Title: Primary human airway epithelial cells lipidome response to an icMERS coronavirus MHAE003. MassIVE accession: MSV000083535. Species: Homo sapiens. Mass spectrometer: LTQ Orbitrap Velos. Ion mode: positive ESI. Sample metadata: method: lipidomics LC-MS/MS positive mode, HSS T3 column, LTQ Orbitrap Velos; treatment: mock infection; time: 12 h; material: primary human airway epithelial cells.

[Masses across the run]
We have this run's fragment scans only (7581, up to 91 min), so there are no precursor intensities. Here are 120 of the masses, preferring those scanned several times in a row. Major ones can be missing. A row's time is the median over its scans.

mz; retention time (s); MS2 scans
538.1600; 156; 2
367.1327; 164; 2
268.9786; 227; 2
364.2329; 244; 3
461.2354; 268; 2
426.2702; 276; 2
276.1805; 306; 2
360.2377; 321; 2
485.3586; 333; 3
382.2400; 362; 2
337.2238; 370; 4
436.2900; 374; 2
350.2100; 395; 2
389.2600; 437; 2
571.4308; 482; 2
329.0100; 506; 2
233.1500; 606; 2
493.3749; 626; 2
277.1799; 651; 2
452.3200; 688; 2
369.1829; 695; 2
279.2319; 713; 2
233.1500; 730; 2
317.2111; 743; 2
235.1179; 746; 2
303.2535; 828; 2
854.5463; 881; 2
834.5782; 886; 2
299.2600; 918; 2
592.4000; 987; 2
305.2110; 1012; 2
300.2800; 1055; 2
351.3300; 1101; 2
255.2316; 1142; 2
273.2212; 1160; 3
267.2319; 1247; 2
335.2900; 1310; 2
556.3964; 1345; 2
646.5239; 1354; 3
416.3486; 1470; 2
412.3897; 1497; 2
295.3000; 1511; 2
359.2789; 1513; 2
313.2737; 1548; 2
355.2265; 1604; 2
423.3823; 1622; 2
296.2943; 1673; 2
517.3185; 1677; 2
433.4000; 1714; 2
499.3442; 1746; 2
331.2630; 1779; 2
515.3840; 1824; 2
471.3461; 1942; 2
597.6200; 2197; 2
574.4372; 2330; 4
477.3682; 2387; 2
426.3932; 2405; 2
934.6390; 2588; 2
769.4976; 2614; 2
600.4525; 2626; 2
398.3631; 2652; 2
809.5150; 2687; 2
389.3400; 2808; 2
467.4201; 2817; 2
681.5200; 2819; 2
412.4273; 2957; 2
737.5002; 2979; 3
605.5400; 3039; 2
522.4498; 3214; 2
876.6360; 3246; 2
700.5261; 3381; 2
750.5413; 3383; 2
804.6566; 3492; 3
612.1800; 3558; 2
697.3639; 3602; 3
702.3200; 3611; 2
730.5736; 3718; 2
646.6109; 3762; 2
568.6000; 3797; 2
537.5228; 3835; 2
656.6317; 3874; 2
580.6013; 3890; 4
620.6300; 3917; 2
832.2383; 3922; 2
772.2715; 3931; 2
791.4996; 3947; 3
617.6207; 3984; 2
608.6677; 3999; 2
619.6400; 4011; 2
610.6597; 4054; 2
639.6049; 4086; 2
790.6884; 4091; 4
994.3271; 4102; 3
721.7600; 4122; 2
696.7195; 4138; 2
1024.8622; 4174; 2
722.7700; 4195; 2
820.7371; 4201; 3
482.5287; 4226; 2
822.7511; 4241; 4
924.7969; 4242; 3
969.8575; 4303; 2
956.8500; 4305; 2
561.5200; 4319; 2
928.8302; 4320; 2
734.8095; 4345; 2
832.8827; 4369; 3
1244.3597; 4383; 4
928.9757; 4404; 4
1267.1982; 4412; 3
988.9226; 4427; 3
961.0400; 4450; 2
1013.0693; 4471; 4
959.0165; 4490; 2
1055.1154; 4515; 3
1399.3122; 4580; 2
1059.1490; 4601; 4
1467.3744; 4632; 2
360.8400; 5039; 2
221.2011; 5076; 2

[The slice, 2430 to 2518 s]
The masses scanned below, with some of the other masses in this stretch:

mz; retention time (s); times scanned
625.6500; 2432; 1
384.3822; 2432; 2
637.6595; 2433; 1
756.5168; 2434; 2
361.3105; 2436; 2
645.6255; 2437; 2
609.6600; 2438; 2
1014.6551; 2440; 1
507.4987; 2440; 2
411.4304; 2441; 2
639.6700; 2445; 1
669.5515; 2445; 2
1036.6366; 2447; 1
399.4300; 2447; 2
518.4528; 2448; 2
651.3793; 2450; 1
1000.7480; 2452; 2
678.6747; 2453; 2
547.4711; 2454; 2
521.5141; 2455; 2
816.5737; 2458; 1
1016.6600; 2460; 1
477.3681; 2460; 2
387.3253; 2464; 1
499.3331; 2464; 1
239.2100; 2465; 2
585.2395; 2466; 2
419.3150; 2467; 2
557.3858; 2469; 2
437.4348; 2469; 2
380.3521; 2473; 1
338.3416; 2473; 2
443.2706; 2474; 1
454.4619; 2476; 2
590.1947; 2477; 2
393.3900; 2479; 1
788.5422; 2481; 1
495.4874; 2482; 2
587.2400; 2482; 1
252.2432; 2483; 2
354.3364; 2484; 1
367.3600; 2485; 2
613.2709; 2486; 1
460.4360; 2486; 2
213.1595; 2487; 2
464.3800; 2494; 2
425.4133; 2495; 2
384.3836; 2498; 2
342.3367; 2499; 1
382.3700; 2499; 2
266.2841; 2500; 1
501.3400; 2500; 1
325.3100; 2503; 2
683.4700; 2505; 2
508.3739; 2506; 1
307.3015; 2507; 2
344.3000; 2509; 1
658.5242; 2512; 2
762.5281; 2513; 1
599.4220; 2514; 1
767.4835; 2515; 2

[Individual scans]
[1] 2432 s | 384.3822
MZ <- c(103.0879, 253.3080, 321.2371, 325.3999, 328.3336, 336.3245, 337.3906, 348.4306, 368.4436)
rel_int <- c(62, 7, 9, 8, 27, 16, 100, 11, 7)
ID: Ion formula probably C24H50NO2+. Some main peaks are unassigned, so the spectrum may be mixed.

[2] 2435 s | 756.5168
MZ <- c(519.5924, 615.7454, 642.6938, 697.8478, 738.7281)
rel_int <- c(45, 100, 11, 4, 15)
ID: Ion formula C41H75NO9P+; adduct and structure open. This scan alone may not settle the call. Some main peaks are unassigned, so the spectrum may be mixed.

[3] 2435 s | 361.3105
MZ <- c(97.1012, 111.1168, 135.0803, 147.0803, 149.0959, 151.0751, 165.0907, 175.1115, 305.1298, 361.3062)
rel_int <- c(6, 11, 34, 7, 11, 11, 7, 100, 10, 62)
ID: Ranked ion formulas (unconfirmed): C24H41O2+ 0.65. Under C24H41O2+: fragments: 175.1115 C12H15O+, 165.0907 C10H13O2+, 151.0751 C9H11O2+, 149.0959 C10H13O+, 147.0803 C10H11O+, 135.0803 C9H11O+, 111.1168 C8H15+, 97.1012 C7H13+.

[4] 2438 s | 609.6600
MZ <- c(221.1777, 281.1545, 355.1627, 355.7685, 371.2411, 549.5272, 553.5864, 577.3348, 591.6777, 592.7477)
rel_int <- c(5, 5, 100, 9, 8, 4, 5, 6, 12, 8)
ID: Reads as siloxane background ion. This scan alone may not settle the call. Estimated probability 0.93.

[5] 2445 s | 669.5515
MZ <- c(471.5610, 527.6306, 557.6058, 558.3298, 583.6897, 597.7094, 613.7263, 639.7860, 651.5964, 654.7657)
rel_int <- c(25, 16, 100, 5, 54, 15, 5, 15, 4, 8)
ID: Reads as inorganic or metal-containing ion. This scan alone may not settle the call. Estimated probability 0.62.

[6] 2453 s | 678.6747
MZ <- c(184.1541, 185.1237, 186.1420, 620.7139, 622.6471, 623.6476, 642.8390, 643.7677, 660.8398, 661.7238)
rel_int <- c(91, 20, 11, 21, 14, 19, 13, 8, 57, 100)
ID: Ion formula probably C44H88NO3+. This scan alone may not settle the call. Some main peaks are unassigned, so the spectrum may be mixed.

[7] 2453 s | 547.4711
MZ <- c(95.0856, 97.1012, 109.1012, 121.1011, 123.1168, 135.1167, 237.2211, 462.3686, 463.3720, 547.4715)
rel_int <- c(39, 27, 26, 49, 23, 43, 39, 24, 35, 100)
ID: Likely formula C35H64O5 ([M+H-H2O]+, ion C35H63O4+). Estimated probability 0.89.
Peaks: m/z 95.0856 C7H11+; m/z 97.1012 C7H13+; m/z 109.1012 C8H13+; m/z 121.1011 C9H13+; m/z 123.1168 C9H15+; m/z 135.1167 C10H15+; m/z 237.2211 C16H29O+; m/z 462.3686 C29H50O4+•; m/z 547.4715 C35H63O4+ precursor

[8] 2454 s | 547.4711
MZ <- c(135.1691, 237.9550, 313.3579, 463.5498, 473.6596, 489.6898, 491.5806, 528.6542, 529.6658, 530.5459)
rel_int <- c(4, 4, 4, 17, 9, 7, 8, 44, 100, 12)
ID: Ion formula C35H63O4+; adduct and structure open. This scan alone may not settle the call. Some main peaks are unassigned, so the spectrum may be mixed.

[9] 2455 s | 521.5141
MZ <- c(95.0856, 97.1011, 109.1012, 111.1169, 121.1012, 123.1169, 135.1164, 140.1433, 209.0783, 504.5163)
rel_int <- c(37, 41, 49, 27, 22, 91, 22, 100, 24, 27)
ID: Low-mass fragments fit 140.1433 C9H18N+, 135.1164 C10H15+, 123.1169 C9H15+, 121.1012 C9H13+, 111.1169 C8H15+, 109.1012 C8H13+, 97.1011 C7H13+, 95.0856 C7H11+.

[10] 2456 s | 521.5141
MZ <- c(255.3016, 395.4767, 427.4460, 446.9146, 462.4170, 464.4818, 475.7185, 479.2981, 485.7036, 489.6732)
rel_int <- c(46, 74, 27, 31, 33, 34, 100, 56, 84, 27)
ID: Not annotated.

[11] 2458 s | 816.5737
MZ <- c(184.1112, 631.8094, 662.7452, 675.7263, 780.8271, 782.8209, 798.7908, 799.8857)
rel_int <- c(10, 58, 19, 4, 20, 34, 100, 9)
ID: Ion formula probably C44H83NO10P+. This scan alone may not settle the call. Some main peaks are unassigned, so the spectrum may be mixed.

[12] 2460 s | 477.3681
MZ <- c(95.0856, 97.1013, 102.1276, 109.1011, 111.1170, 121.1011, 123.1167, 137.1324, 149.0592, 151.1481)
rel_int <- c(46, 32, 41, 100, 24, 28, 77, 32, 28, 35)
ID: Ranked ion formulas (unconfirmed): C28H49N2O4+ 0.61. If right, neutral C28H48N2O4, [M+H]+. Under C28H49N2O4+: fragment formulas: 151.1481 C11H19+, 149.0592 C9H9O2+, 137.1324 C10H17+, 123.1167 C9H15+, 121.1011 C9H13+, 111.1170 C8H15+, 109.1011 C8H13+, 102.1276 C6H16N+, 97.1013 C7H13+, 95.0856 C7H11+.

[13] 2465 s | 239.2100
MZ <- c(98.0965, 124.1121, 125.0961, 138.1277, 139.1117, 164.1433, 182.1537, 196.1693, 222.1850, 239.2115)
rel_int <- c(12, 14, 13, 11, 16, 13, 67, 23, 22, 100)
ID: Likely formula C14H26N2O ([M+H]+, ion C14H27N2O+). Estimated probability 0.71.
Peaks: m/z 98.0965 C6H12N+ (C8H15NO lost); m/z 124.1121 C8H14N+ (C6H13NO lost); m/z 125.0961 C8H13O+ (C6H14N2 lost); m/z 138.1277 C9H16N+ (C5H11NO lost); m/z 139.1117 C9H15O+ (C5H12N2 lost); m/z 164.1433 C11H18N+ (C3H9NO lost); m/z 182.1537 C11H20NO+ (C3H7N lost); m/z 196.1693 C12H22NO+ (C2H5N lost); m/z 222.1850 C14H24NO+ (NH3 lost); m/z 239.2115 C14H27N2O+ precursor

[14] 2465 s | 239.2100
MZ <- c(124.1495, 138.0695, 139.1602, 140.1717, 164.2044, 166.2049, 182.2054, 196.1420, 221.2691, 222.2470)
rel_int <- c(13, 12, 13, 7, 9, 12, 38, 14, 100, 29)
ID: Ion formula C14H27N2O+; adduct and structure open. This scan alone may not settle the call. Some main peaks are unassigned, so the spectrum may be mixed.

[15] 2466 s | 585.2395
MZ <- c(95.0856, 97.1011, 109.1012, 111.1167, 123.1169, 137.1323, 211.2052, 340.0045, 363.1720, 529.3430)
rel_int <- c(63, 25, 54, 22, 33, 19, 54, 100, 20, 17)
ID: Low-mass fragments fit 137.1323 C10H17+, 123.1169 C9H15+, 111.1167 C8H15+, 109.1012 C8H13+, 97.1011 C7H13+, 95.0856 C7H11+.

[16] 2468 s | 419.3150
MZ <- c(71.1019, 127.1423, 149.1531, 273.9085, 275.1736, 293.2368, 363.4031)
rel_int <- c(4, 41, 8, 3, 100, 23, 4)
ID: Ion formula C26H43O4+; adduct and structure open. This scan alone may not settle the call. Some main peaks are unassigned, so the spectrum may be mixed.

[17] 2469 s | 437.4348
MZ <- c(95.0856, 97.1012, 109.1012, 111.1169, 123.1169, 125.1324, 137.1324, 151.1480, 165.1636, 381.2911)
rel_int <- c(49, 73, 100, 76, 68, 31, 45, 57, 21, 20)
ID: Likely formula C29H56O2 ([M+H]+, ion C29H57O2+). Estimated probability 0.86.
Peaks: m/z 95.0856 C7H11+; m/z 97.1012 C7H13+; m/z 109.1012 C8H13+; m/z 111.1169 C8H15+; m/z 123.1169 C9H15+; m/z 125.1324 C9H17+; m/z 137.1324 C10H17+; m/z 151.1480 C11H19+; m/z 165.1636 C12H21+

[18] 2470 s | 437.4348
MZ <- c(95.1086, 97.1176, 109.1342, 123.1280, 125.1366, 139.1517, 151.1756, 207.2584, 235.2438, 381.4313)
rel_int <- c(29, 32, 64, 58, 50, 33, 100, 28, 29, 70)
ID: Ion formula C29H57O2+; adduct and structure open. This scan alone may not settle the call. Some main peaks are unassigned, so the spectrum may be mixed.

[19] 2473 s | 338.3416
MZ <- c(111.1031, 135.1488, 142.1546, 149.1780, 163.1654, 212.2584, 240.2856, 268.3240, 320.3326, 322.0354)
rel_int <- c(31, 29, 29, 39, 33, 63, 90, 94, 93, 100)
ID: Ion formula probably C22H44NO+. This scan alone may not settle the call. Some main peaks are unassigned, so the spectrum may be mixed.

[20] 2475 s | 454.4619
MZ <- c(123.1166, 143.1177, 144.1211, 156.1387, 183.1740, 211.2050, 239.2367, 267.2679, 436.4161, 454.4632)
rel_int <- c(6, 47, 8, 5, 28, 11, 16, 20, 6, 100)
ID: Ion formula probably C29H60NO2+. This ion alone may not settle the call. Estimated probability 0.79.
Peaks: m/z 123.1166 C9H15+; m/z 156.1387 C9H18NO+; m/z 183.1740 C12H23O+; m/z 211.2050 C14H27O+; m/z 239.2367 C16H31O+; m/z 267.2679 C18H35O+ (C11H25NO lost); m/z 454.4632 C29H60NO2+ precursor

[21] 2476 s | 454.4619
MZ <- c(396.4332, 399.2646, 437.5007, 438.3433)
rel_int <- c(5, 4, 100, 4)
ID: Ion formula probably C29H60NO2+. This ion alone may not settle the call. Some main peaks are unassigned, so the spectrum may be mixed.

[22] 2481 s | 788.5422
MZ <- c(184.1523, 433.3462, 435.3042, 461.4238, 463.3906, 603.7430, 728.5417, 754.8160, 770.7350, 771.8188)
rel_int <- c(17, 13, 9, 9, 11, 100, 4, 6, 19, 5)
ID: Ion formula probably C42H79NO10P+. Some main peaks are unassigned, so the spectrum may be mixed.

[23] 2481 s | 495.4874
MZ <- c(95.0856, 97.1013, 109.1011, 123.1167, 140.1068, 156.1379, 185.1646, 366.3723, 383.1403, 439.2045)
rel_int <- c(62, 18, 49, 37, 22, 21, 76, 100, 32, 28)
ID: Low-mass fragments fit 123.1167 C9H15+, 109.1011 C8H13+, 97.1013 C7H13+, 95.0856 C7H11+. Ranked ion formulas (unconfirmed): C31H63N2O2+ 0.21.

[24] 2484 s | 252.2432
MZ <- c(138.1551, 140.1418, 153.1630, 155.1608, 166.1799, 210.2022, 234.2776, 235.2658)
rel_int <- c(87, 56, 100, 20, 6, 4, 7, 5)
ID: Ion formula C15H30N3+; adduct and structure open. This scan alone may not settle the call. Some main peaks are unassigned, so the spectrum may be mixed.

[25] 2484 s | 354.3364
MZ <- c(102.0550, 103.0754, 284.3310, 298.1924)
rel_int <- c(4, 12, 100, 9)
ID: Likely formula C22H43NO2 ([M+H]+, ion C22H44NO2+). Estimated probability 0.73.
Peaks: m/z 103.0754 C5H11O2+; m/z 284.3310 C19H42N+ (C3H2O2 lost)

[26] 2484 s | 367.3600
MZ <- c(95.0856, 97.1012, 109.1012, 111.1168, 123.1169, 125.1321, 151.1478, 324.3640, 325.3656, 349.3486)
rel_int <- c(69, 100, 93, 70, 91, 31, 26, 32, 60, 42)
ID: Neutral losses: H2O to 349.3486. Low-mass fragments fit 151.1478 C11H19+, 125.1321 C9H17+, 123.1169 C9H15+, 111.1168 C8H15+, 109.1012 C8H13+, 97.1012 C7H13+, 95.0856 C7H11+.

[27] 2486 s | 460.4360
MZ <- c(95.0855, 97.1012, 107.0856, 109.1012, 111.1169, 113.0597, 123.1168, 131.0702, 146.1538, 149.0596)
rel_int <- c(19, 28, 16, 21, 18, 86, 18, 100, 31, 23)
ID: Ranked ion formulas (unconfirmed): C27H58NO4+ 0.57. Under C27H58NO4+: peaks explained: 131.0702 C6H11O3+, 123.1168 C9H15+, 113.0597 C6H9O2+, 111.1169 C8H15+, 109.1012 C8H13+, 107.0856 C8H11+, 97.1012 C7H13+, 95.0855 C7H11+.

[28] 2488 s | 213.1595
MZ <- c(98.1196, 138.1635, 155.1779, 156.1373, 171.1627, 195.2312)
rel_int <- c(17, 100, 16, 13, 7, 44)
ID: Ion formula probably C11H21N2O2+. Some main peaks are unassigned, so the spectrum may be mixed.

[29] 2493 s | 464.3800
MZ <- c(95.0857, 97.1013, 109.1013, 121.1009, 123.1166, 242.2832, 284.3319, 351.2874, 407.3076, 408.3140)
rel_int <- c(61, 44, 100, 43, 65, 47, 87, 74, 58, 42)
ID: Low-mass fragments fit 123.1166 C9H15+, 121.1009 C9H13+, 109.1013 C8H13+, 97.1013 C7H13+, 95.0857 C7H11+.

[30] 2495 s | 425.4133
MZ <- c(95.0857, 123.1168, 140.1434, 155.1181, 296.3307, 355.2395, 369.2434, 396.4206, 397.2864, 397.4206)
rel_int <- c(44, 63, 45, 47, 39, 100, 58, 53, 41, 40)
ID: Neutral losses: CO to 397.4206. Low-mass fragments fit 140.1434 C9H18N+, 123.1168 C9H15+, 95.0857 C7H11+.

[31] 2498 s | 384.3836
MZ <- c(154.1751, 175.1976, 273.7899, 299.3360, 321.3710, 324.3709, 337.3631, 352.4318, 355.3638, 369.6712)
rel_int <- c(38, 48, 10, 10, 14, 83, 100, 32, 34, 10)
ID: Ion formula probably C24H50NO2+. Some main peaks are unassigned, so the spectrum may be mixed.

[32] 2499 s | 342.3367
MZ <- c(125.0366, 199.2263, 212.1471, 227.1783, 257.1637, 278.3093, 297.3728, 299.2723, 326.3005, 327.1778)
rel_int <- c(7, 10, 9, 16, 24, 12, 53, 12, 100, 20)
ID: Ion formula probably C21H44NO2+. This scan alone may not settle the call. Some main peaks are unassigned, so the spectrum may be mixed.

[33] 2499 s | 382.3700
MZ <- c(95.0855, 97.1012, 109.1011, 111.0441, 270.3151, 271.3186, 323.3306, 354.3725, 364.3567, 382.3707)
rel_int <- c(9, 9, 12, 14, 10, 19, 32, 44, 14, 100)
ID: Low-mass fragments fit 109.1011 C8H13+, 97.1012 C7H13+, 95.0855 C7H11+.

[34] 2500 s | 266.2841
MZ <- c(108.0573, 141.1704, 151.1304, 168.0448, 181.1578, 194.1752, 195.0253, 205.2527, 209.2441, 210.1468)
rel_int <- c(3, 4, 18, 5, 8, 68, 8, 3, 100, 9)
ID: Ion formula probably C18H36N+. This scan alone may not settle the call. Some main peaks are unassigned, so the spectrum may be mixed.

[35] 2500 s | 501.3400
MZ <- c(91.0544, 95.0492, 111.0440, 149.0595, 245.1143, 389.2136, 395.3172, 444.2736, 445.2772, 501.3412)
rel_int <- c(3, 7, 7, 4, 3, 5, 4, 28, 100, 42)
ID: Neutral losses: C4H8 to 445.2772. Ranked ion formulas (unconfirmed): C27H49O8+ 0.49.

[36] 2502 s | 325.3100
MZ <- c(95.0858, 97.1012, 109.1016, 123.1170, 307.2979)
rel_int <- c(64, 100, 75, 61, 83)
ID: Probably FA 21:1, C21H40O2, as [M+H]+. Estimated probability 0.81.
Peaks: m/z 95.0858 C7H11+; m/z 97.1012 C7H13+; m/z 109.1016 C8H13+; m/z 123.1170 C9H15+; m/z 307.2979 C21H39O+ (H2O lost)

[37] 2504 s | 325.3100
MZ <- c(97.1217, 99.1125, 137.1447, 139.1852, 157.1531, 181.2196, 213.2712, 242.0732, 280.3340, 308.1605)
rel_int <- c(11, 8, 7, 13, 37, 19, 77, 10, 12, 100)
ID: Ion formula C21H41O2+; adduct and structure open. This scan alone may not settle the call. Some main peaks are unassigned, so the spectrum may be mixed.

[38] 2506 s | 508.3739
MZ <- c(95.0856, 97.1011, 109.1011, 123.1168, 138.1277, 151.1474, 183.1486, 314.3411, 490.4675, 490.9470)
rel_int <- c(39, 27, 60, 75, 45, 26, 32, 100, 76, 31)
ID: Low-mass fragments fit 151.1474 C11H19+, 138.1277 C9H16N+, 123.1168 C9H15+, 109.1011 C8H13+, 97.1011 C7H13+, 95.0856 C7H11+.

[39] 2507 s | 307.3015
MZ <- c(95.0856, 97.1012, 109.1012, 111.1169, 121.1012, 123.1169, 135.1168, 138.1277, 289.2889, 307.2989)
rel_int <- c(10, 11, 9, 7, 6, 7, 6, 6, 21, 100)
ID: Ion formula C21H39O+; adduct and structure open. Estimated probability 1.00.
Peaks: m/z 95.0856 C7H11+; m/z 97.1012 C7H13+; m/z 109.1012 C8H13+ (C13H26O lost); m/z 111.1169 C8H15+ (C13H24O lost); m/z 121.1012 C9H13+ (C12H26O lost); m/z 123.1169 C9H15+ (C12H24O lost); m/z 135.1168 C10H15+ (C11H24O lost); m/z 289.2889 C21H37+ (H2O lost); m/z 307.2989 C21H39O+ precursor

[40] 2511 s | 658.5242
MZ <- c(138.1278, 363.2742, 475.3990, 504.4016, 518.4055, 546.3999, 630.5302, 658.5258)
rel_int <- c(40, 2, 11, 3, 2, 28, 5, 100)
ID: Reads as inorganic or metal-containing ion. This scan alone may not settle the call. Estimated probability 0.77.

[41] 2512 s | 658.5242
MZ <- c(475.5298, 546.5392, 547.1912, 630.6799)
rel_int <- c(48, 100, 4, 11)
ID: Reads as inorganic or metal-containing ion. This scan alone may not settle the call. Estimated probability 0.77.

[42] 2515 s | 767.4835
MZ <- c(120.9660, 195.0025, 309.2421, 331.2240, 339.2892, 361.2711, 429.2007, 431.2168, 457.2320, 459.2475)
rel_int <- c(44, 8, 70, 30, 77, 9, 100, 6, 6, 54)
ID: Likely formula C40H73O10P ([M+Na]+, ion C40H73NaO10P+). Estimated probability 0.93. Likely class: Glycerophospholipids.
Peaks: m/z 195.0025 C3H9NaO6P+; m/z 331.2240 C19H32NaO3+; m/z 361.2711 C21H38NaO3+; m/z 429.2007 C19H35NaO7P+; m/z 459.2475 C21H41NaO7P+

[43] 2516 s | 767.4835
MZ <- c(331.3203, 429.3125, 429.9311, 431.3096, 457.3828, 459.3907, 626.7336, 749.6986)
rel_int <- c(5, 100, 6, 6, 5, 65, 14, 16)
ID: Likely formula C40H73O10P ([M+Na]+, ion C40H73NaO10P+). This scan alone may not settle the call. Estimated probability 0.87.
Peaks: m/z 331.3203 C20H43O3+; m/z 457.3828 C27H54O3P+

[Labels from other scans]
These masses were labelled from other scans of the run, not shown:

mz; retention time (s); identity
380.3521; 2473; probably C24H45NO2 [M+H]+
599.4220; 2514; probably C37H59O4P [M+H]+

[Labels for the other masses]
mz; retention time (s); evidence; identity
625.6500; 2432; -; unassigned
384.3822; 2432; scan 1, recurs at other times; tentatively C24H50NO2+ (the spectrum may be mixed) (perhaps background, or a peak's tail)
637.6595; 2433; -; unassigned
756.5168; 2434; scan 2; probably C41H75NO9P+ (the spectrum may be mixed)
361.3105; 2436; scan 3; unassigned
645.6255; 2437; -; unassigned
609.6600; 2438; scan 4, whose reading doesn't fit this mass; unassigned
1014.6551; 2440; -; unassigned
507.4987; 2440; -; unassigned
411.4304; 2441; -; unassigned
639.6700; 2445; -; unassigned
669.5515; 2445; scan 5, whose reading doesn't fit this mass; unassigned
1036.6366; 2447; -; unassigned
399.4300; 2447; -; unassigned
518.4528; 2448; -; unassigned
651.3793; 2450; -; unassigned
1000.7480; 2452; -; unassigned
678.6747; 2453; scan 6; tentatively C44H88NO3+ (the spectrum may be mixed)
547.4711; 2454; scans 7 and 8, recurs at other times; probably C35H64O5 [M+H-H2O]+ (perhaps background, or a peak's tail)
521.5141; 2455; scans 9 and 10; unassigned
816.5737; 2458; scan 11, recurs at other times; tentatively C44H83NO10P+ (the spectrum may be mixed) (perhaps background, or a peak's tail)
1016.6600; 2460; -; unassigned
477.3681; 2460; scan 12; unassigned
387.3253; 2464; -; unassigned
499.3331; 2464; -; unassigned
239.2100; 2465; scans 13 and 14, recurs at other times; probably C14H26N2O [M+H]+ (perhaps background, or a peak's tail)
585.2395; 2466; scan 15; unassigned
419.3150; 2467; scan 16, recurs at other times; probably C26H43O4+ (the spectrum may be mixed) (perhaps background, or a peak's tail)
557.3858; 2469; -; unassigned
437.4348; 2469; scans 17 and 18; probably C29H56O2 [M+H]+
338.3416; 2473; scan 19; tentatively C22H44NO+ (the spectrum may be mixed)
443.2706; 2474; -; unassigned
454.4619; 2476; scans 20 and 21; tentatively C29H60NO2+
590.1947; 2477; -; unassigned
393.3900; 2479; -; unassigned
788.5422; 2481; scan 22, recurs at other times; tentatively C42H79NO10P+ (the spectrum may be mixed) (perhaps background, or a peak's tail)
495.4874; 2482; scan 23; unassigned
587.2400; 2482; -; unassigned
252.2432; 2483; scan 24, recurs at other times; probably C15H30N3+ (the spectrum may be mixed) (perhaps background, or a peak's tail)
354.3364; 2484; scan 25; probably C22H43NO2 [M+H]+
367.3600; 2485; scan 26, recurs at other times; unassigned (perhaps background, or a peak's tail)
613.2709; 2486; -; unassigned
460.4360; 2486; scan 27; unassigned
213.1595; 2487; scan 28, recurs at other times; tentatively C11H21N2O2+ (the spectrum may be mixed) (perhaps background, or a peak's tail)
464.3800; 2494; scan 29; unassigned
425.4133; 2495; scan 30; unassigned
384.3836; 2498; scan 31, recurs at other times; tentatively C24H50NO2+ (the spectrum may be mixed) (perhaps background, or a peak's tail)
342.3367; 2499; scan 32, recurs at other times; tentatively C21H44NO2+ (the spectrum may be mixed) (perhaps background, or a peak's tail)
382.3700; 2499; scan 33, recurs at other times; unassigned (perhaps background, or a peak's tail)
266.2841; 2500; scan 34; tentatively C18H36N+ (the spectrum may be mixed)
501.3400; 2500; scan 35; unassigned
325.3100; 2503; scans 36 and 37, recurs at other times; likely FA 21:1, C21H40O2 [M+H]+ (perhaps background, or a peak's tail)
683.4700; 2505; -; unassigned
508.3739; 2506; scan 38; unassigned
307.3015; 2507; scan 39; C21H39O+
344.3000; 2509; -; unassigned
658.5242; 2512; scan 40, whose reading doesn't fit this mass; unassigned
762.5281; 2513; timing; probably [M+NH4]+ of the molecule that gives 767.4835 (C40H73O10P)
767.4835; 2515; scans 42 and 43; probably C40H73O10P [M+Na]+

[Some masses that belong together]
- At 2515 s, 2 masses probably come from one molecule, C40H73O10P: 767.4835 [M+Na]+ and 762.5281 [M+NH4]+.